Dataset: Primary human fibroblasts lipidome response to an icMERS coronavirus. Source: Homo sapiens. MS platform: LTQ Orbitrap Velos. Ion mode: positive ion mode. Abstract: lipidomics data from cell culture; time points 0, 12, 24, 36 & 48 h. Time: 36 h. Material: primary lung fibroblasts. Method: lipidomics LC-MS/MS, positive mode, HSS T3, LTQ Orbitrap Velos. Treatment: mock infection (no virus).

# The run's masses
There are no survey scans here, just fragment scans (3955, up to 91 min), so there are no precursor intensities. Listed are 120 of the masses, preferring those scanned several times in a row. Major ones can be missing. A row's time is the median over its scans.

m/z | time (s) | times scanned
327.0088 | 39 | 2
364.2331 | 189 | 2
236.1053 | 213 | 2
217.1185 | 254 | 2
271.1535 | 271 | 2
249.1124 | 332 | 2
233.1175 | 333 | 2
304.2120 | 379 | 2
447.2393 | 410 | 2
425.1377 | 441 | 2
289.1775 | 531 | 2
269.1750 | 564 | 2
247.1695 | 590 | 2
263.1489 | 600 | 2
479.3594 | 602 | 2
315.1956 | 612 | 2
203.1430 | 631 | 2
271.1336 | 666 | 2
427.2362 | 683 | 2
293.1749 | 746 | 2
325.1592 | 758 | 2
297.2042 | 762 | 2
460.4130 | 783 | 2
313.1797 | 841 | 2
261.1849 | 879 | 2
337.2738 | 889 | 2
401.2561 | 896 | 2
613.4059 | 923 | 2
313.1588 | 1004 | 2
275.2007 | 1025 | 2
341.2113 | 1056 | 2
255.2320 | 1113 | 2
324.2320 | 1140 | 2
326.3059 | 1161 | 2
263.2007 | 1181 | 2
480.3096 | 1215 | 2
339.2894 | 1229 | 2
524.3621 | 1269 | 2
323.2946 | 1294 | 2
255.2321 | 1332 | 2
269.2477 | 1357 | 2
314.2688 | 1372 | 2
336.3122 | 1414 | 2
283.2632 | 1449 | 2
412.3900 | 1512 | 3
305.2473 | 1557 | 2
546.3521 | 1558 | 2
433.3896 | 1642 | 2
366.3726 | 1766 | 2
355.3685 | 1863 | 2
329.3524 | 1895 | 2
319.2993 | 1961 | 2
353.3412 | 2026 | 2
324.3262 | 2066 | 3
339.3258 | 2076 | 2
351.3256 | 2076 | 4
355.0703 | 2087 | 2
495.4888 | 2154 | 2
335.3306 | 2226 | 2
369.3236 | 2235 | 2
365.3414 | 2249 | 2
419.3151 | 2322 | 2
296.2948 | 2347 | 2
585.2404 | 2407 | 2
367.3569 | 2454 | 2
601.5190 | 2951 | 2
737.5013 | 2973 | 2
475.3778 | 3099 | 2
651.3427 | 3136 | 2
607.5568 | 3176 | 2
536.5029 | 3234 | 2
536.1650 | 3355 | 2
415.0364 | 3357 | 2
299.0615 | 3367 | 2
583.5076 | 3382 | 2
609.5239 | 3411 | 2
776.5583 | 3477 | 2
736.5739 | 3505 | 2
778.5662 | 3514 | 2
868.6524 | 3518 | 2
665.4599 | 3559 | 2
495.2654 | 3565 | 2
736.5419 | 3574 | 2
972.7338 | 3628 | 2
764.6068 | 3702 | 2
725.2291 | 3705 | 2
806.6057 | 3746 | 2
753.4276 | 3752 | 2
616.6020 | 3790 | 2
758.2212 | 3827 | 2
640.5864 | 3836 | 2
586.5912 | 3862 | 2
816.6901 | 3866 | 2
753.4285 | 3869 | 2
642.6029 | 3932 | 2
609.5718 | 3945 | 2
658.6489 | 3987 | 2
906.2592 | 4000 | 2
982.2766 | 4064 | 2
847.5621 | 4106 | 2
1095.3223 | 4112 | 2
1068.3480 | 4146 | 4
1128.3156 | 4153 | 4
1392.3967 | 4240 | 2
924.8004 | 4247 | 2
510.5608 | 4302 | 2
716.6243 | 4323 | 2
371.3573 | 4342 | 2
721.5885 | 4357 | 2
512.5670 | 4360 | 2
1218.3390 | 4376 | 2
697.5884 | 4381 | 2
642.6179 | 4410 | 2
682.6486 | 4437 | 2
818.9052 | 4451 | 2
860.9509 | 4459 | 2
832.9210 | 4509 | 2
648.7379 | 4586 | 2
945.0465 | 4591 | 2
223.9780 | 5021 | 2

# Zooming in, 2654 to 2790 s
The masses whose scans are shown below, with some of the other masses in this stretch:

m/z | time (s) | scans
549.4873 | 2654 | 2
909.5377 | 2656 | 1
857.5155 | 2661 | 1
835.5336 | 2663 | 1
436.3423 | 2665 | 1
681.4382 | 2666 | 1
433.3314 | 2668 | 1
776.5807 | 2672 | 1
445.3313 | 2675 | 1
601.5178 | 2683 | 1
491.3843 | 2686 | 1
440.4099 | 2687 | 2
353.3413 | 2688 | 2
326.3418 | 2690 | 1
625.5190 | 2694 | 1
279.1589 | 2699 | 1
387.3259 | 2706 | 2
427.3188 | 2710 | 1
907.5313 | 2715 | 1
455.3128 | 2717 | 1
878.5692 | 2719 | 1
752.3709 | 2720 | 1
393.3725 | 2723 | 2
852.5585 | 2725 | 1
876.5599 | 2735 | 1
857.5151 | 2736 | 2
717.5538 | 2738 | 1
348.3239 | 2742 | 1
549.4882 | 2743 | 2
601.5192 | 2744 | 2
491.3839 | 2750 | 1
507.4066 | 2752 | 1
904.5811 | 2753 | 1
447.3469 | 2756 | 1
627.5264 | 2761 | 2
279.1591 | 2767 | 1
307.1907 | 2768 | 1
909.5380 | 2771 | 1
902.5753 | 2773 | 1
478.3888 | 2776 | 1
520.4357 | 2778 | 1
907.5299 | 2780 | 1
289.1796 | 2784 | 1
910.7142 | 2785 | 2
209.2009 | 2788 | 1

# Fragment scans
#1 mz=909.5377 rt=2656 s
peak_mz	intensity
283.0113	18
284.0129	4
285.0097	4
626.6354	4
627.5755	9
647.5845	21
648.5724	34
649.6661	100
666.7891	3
Tentative composition C47H81NaO13P+. What was isolated is the M+2 isotope of that ion.

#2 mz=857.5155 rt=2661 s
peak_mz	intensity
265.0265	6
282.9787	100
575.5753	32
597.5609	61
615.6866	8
A weak lead: PI 34:2, C43H79O13P, [M+Na]+. This scan alone may not settle the call.
Peak assignments: 597.5609 = C41H73O2+

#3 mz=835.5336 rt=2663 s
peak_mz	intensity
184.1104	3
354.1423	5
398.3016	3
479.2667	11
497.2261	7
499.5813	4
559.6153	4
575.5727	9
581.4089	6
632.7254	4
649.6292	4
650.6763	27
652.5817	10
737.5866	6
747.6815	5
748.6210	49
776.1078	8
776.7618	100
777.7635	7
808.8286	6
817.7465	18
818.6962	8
Comes out with scan 2, and the two masses fit one molecule, C43H79O13P, as [M+Na]+ there and [M+H]+ here. That would make the ion C43H80O13P+.

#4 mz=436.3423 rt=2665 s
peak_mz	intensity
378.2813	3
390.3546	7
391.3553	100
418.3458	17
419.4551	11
Tentative composition C26H46NO4+. This scan alone may not settle the call. Some main peaks are unassigned, so the spectrum may be mixed.

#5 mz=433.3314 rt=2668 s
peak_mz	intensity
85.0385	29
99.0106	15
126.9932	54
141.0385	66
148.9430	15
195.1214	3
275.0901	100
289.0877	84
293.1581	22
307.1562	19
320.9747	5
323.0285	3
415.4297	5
Tentative composition C27H45O4+. This scan alone may not settle the call. Some main peaks are unassigned, so the spectrum may be mixed.

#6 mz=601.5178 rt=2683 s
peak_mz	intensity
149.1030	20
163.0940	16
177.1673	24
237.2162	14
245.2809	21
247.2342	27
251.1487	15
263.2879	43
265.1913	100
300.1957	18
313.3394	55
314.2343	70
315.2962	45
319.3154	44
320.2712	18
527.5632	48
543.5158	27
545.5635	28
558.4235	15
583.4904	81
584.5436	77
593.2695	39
Tentative composition C39H69O4+. This scan alone may not settle the call. Some main peaks are unassigned, so the spectrum may be mixed.

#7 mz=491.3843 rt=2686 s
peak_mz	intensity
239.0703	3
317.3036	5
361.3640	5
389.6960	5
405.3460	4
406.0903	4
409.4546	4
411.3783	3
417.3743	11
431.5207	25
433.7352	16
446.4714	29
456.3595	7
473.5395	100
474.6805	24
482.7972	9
Tentative composition C29H51N2O4+. This scan alone may not settle the call. Some main peaks are unassigned, so the spectrum may be mixed.

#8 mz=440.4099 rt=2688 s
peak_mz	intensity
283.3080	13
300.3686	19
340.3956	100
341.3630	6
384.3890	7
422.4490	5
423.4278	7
Composition C27H54NO3+; not identified further. This scan alone may not settle the call.

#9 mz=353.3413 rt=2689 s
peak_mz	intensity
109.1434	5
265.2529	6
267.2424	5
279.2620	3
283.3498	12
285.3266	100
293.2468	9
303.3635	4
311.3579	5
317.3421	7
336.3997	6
Tentative composition C23H45O2+. This scan alone may not settle the call. Some main peaks are unassigned, so the spectrum may be mixed.

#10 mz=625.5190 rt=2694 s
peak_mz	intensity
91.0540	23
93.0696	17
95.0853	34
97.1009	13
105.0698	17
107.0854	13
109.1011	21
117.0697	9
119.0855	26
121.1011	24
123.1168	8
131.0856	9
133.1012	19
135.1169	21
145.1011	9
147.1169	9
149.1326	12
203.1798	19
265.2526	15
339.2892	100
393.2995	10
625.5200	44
C41H69O4+; most likely C41H70O5 as [M+H-H2O]+. No structure assigned. Class: Glycerolipids.
Peak assignments: 625.5200 = C41H69O4+ (precursor) | 393.2995 = C24H41O4+ | 339.2892 = C21H39O3+ | 265.2526 = C18H33O+ | 203.1798 = C15H23+ | 149.1326 = C11H17+ | 147.1169 = C11H15+ | 145.1011 = C11H13+ | 135.1169 = C10H15+ | 133.1012 = C10H13+ | 131.0856 = C10H11+ | 123.1168 = C9H15+ | 121.1011 = C9H13+ | 119.0855 = C9H11+ | 117.0697 = C9H9+ | 109.1011 = C8H13+ | 107.0854 = C8H11+ | 105.0698 = C8H9+ | 97.1009 = C7H13+ | 95.0853 = C7H11+ | 93.0696 = C7H9+ | 91.0540 = C7H7+

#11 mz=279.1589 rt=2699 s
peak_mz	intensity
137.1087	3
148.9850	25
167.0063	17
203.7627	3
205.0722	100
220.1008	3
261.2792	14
Composition C16H23O4+; not identified further. This scan alone may not settle the call. Some main peaks are unassigned, so the spectrum may be mixed.

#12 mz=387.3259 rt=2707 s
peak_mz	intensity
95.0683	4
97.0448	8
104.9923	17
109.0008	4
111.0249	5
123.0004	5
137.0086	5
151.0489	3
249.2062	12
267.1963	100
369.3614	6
Composition C26H43O2+; not identified further. This scan alone may not settle the call. Some main peaks are unassigned, so the spectrum may be mixed.

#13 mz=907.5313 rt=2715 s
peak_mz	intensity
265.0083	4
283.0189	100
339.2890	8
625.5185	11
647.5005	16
C47H81NaO13P+; most likely C47H81O13P as [M+Na]+. No structure assigned. Class: Glycerophospholipids.
Peak assignments: 339.2890 = C21H39O3+ | 283.0189 = C6H13NaO9P+ | 265.0083 = C6H11NaO8P+

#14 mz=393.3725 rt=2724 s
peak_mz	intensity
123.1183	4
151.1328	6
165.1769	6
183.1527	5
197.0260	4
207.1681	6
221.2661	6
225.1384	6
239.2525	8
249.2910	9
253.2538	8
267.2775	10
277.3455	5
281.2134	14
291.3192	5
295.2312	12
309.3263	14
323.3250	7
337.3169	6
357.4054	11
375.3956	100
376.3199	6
Tentative composition C26H49O2+. This scan alone may not settle the call. Some main peaks are unassigned, so the spectrum may be mixed.

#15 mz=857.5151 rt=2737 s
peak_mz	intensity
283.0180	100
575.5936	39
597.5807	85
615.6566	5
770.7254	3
C43H79NaO13P+; most likely C43H79O13P as [M+Na]+. No structure assigned. Class: Glycerophospholipids. This scan alone may not settle the call.
Peak assignments: 597.5807 = C38H77O4+ | 283.0180 = C6H13NaO9P+

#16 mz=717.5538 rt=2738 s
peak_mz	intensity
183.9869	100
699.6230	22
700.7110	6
Ranked ion formulas (unconfirmed): C39H78N2O7P+, score 0.22.

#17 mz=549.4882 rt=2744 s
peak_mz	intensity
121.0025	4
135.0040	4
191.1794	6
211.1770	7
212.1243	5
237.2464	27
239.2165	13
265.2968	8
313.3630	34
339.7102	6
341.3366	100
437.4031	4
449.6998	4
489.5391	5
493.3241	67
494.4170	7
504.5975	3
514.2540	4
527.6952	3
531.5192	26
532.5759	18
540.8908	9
Composition C35H65O4+; not identified further. This scan alone may not settle the call. Some main peaks are unassigned, so the spectrum may be mixed.

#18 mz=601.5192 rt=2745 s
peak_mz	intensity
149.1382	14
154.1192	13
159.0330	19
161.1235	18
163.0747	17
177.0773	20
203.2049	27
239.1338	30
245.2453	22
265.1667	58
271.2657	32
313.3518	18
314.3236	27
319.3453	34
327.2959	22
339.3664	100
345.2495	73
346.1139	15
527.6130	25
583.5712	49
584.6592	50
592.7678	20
Composition C39H69O4+; not identified further. This scan alone may not settle the call.

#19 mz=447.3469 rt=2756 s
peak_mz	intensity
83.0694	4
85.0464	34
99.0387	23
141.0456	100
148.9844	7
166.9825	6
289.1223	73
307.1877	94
Tentative composition C28H47O4+. Another ion of the same compound would help confirm this. Some main peaks are unassigned, so the spectrum may be mixed.

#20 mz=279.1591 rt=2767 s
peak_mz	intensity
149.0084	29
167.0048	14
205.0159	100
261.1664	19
Tentative composition C16H23O4+. This scan alone may not settle the call. Some main peaks are unassigned, so the spectrum may be mixed.

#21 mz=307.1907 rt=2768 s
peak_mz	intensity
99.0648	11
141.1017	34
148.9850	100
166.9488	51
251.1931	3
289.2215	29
Composition C18H27O4+; not identified further. This scan alone may not settle the call. Some main peaks are unassigned, so the spectrum may be mixed.

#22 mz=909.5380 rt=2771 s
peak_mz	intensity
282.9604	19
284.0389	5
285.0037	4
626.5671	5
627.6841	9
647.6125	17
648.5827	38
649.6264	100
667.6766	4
Probably PI 38:5, C47H81O13P, as [M+Na]+. What was isolated is the M+2 isotope of that ion.

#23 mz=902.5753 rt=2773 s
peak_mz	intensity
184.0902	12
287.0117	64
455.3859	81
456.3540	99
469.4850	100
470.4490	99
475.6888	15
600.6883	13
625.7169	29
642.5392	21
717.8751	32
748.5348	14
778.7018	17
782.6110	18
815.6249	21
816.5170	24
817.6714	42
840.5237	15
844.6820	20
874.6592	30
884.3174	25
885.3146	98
Tentative composition C47H85NO13P+.

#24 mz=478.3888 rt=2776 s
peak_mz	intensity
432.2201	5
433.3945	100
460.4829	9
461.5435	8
Tentative composition C29H52NO4+. This scan alone may not settle the call.

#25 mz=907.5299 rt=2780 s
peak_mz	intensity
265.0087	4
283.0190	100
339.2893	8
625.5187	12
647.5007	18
C47H81NaO13P+; most likely C47H81O13P as [M+Na]+. No structure assigned. Class: Glycerophospholipids.
Peak assignments: 339.2893 = C21H39O3+ | 283.0190 = C6H13NaO9P+ | 265.0087 = C6H11NaO8P+

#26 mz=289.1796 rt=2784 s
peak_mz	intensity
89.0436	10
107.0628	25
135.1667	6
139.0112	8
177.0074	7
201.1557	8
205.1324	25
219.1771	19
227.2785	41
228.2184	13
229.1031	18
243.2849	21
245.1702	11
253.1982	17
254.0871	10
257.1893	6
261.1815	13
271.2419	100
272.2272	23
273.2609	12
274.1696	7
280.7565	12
Tentative composition C18H25O3+. Another ion of the same compound would help confirm this. Some main peaks are unassigned, so the spectrum may be mixed.

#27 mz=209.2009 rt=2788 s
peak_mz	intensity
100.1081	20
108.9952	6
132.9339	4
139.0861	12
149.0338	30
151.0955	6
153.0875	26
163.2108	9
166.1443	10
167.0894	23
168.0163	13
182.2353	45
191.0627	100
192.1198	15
Composition C13H25N2+; not identified further. This scan alone may not settle the call. Some main peaks are unassigned, so the spectrum may be mixed.

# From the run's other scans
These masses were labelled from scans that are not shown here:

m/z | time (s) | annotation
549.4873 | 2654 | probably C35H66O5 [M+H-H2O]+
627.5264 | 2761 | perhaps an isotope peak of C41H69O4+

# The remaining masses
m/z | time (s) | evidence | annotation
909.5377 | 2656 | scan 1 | perhaps an isotope peak of C47H81NaO13P+
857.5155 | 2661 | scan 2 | tentatively PI 34:2, C43H79O13P [M+Na]+
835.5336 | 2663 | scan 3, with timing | probably [M+H]+ of the molecule that gives 857.5155 (tentatively PI 34:2)
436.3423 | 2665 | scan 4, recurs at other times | tentatively C26H46NO4+ (the spectrum may be mixed) (perhaps background, or a peak's tail)
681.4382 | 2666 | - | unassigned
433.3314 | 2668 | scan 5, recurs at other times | tentatively C27H45O4+ (the spectrum may be mixed) (perhaps background, or a peak's tail)
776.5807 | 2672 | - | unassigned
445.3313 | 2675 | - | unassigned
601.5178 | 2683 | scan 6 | tentatively C39H69O4+ (the spectrum may be mixed)
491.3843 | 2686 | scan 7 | tentatively C29H51N2O4+ (the spectrum may be mixed)
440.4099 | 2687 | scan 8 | probably C27H54NO3+
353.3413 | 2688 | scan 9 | tentatively C23H45O2+ (the spectrum may be mixed)
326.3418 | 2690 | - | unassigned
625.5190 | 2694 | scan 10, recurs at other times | probably C41H70O5 [M+H-H2O]+ (perhaps background, or a peak's tail)
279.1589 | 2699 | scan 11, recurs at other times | probably C16H23O4+ (the spectrum may be mixed) (perhaps background, or a peak's tail)
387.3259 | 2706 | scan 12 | probably C26H43O2+ (the spectrum may be mixed)
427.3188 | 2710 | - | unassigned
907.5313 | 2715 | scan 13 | probably C47H81O13P [M+Na]+
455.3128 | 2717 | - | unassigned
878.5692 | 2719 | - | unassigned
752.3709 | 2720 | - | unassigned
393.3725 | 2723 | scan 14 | tentatively C26H49O2+ (the spectrum may be mixed)
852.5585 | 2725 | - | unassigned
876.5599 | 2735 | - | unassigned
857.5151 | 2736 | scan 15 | probably C43H79O13P [M+Na]+
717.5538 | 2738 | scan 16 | unassigned
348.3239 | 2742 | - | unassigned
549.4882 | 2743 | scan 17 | probably C35H65O4+ (the spectrum may be mixed)
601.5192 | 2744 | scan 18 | probably C39H69O4+
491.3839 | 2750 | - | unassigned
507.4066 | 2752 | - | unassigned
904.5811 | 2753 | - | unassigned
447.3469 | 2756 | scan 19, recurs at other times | tentatively C28H47O4+ (the spectrum may be mixed) (perhaps background, or a peak's tail)
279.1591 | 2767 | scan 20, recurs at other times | tentatively C16H23O4+ (the spectrum may be mixed) (perhaps background, or a peak's tail)
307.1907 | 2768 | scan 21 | probably C18H27O4+ (the spectrum may be mixed)
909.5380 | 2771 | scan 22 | perhaps an isotope peak of C47H81NaO13P+
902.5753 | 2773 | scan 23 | tentatively C47H85NO13P+
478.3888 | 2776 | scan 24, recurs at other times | tentatively C29H52NO4+ (perhaps background, or a peak's tail)
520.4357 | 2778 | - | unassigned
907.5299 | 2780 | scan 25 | probably C47H81O13P [M+Na]+
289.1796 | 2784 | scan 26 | tentatively C18H25O3+ (the spectrum may be mixed)
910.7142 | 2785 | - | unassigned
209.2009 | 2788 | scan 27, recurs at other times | probably C13H25N2+ (the spectrum may be mixed) (perhaps background, or a peak's tail)

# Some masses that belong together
- At 2661 s, 2 masses probably come from one molecule, tentatively PI 34:2 (C43H79O13P): 857.5155 [M+Na]+ and 835.5336 [M+H]+.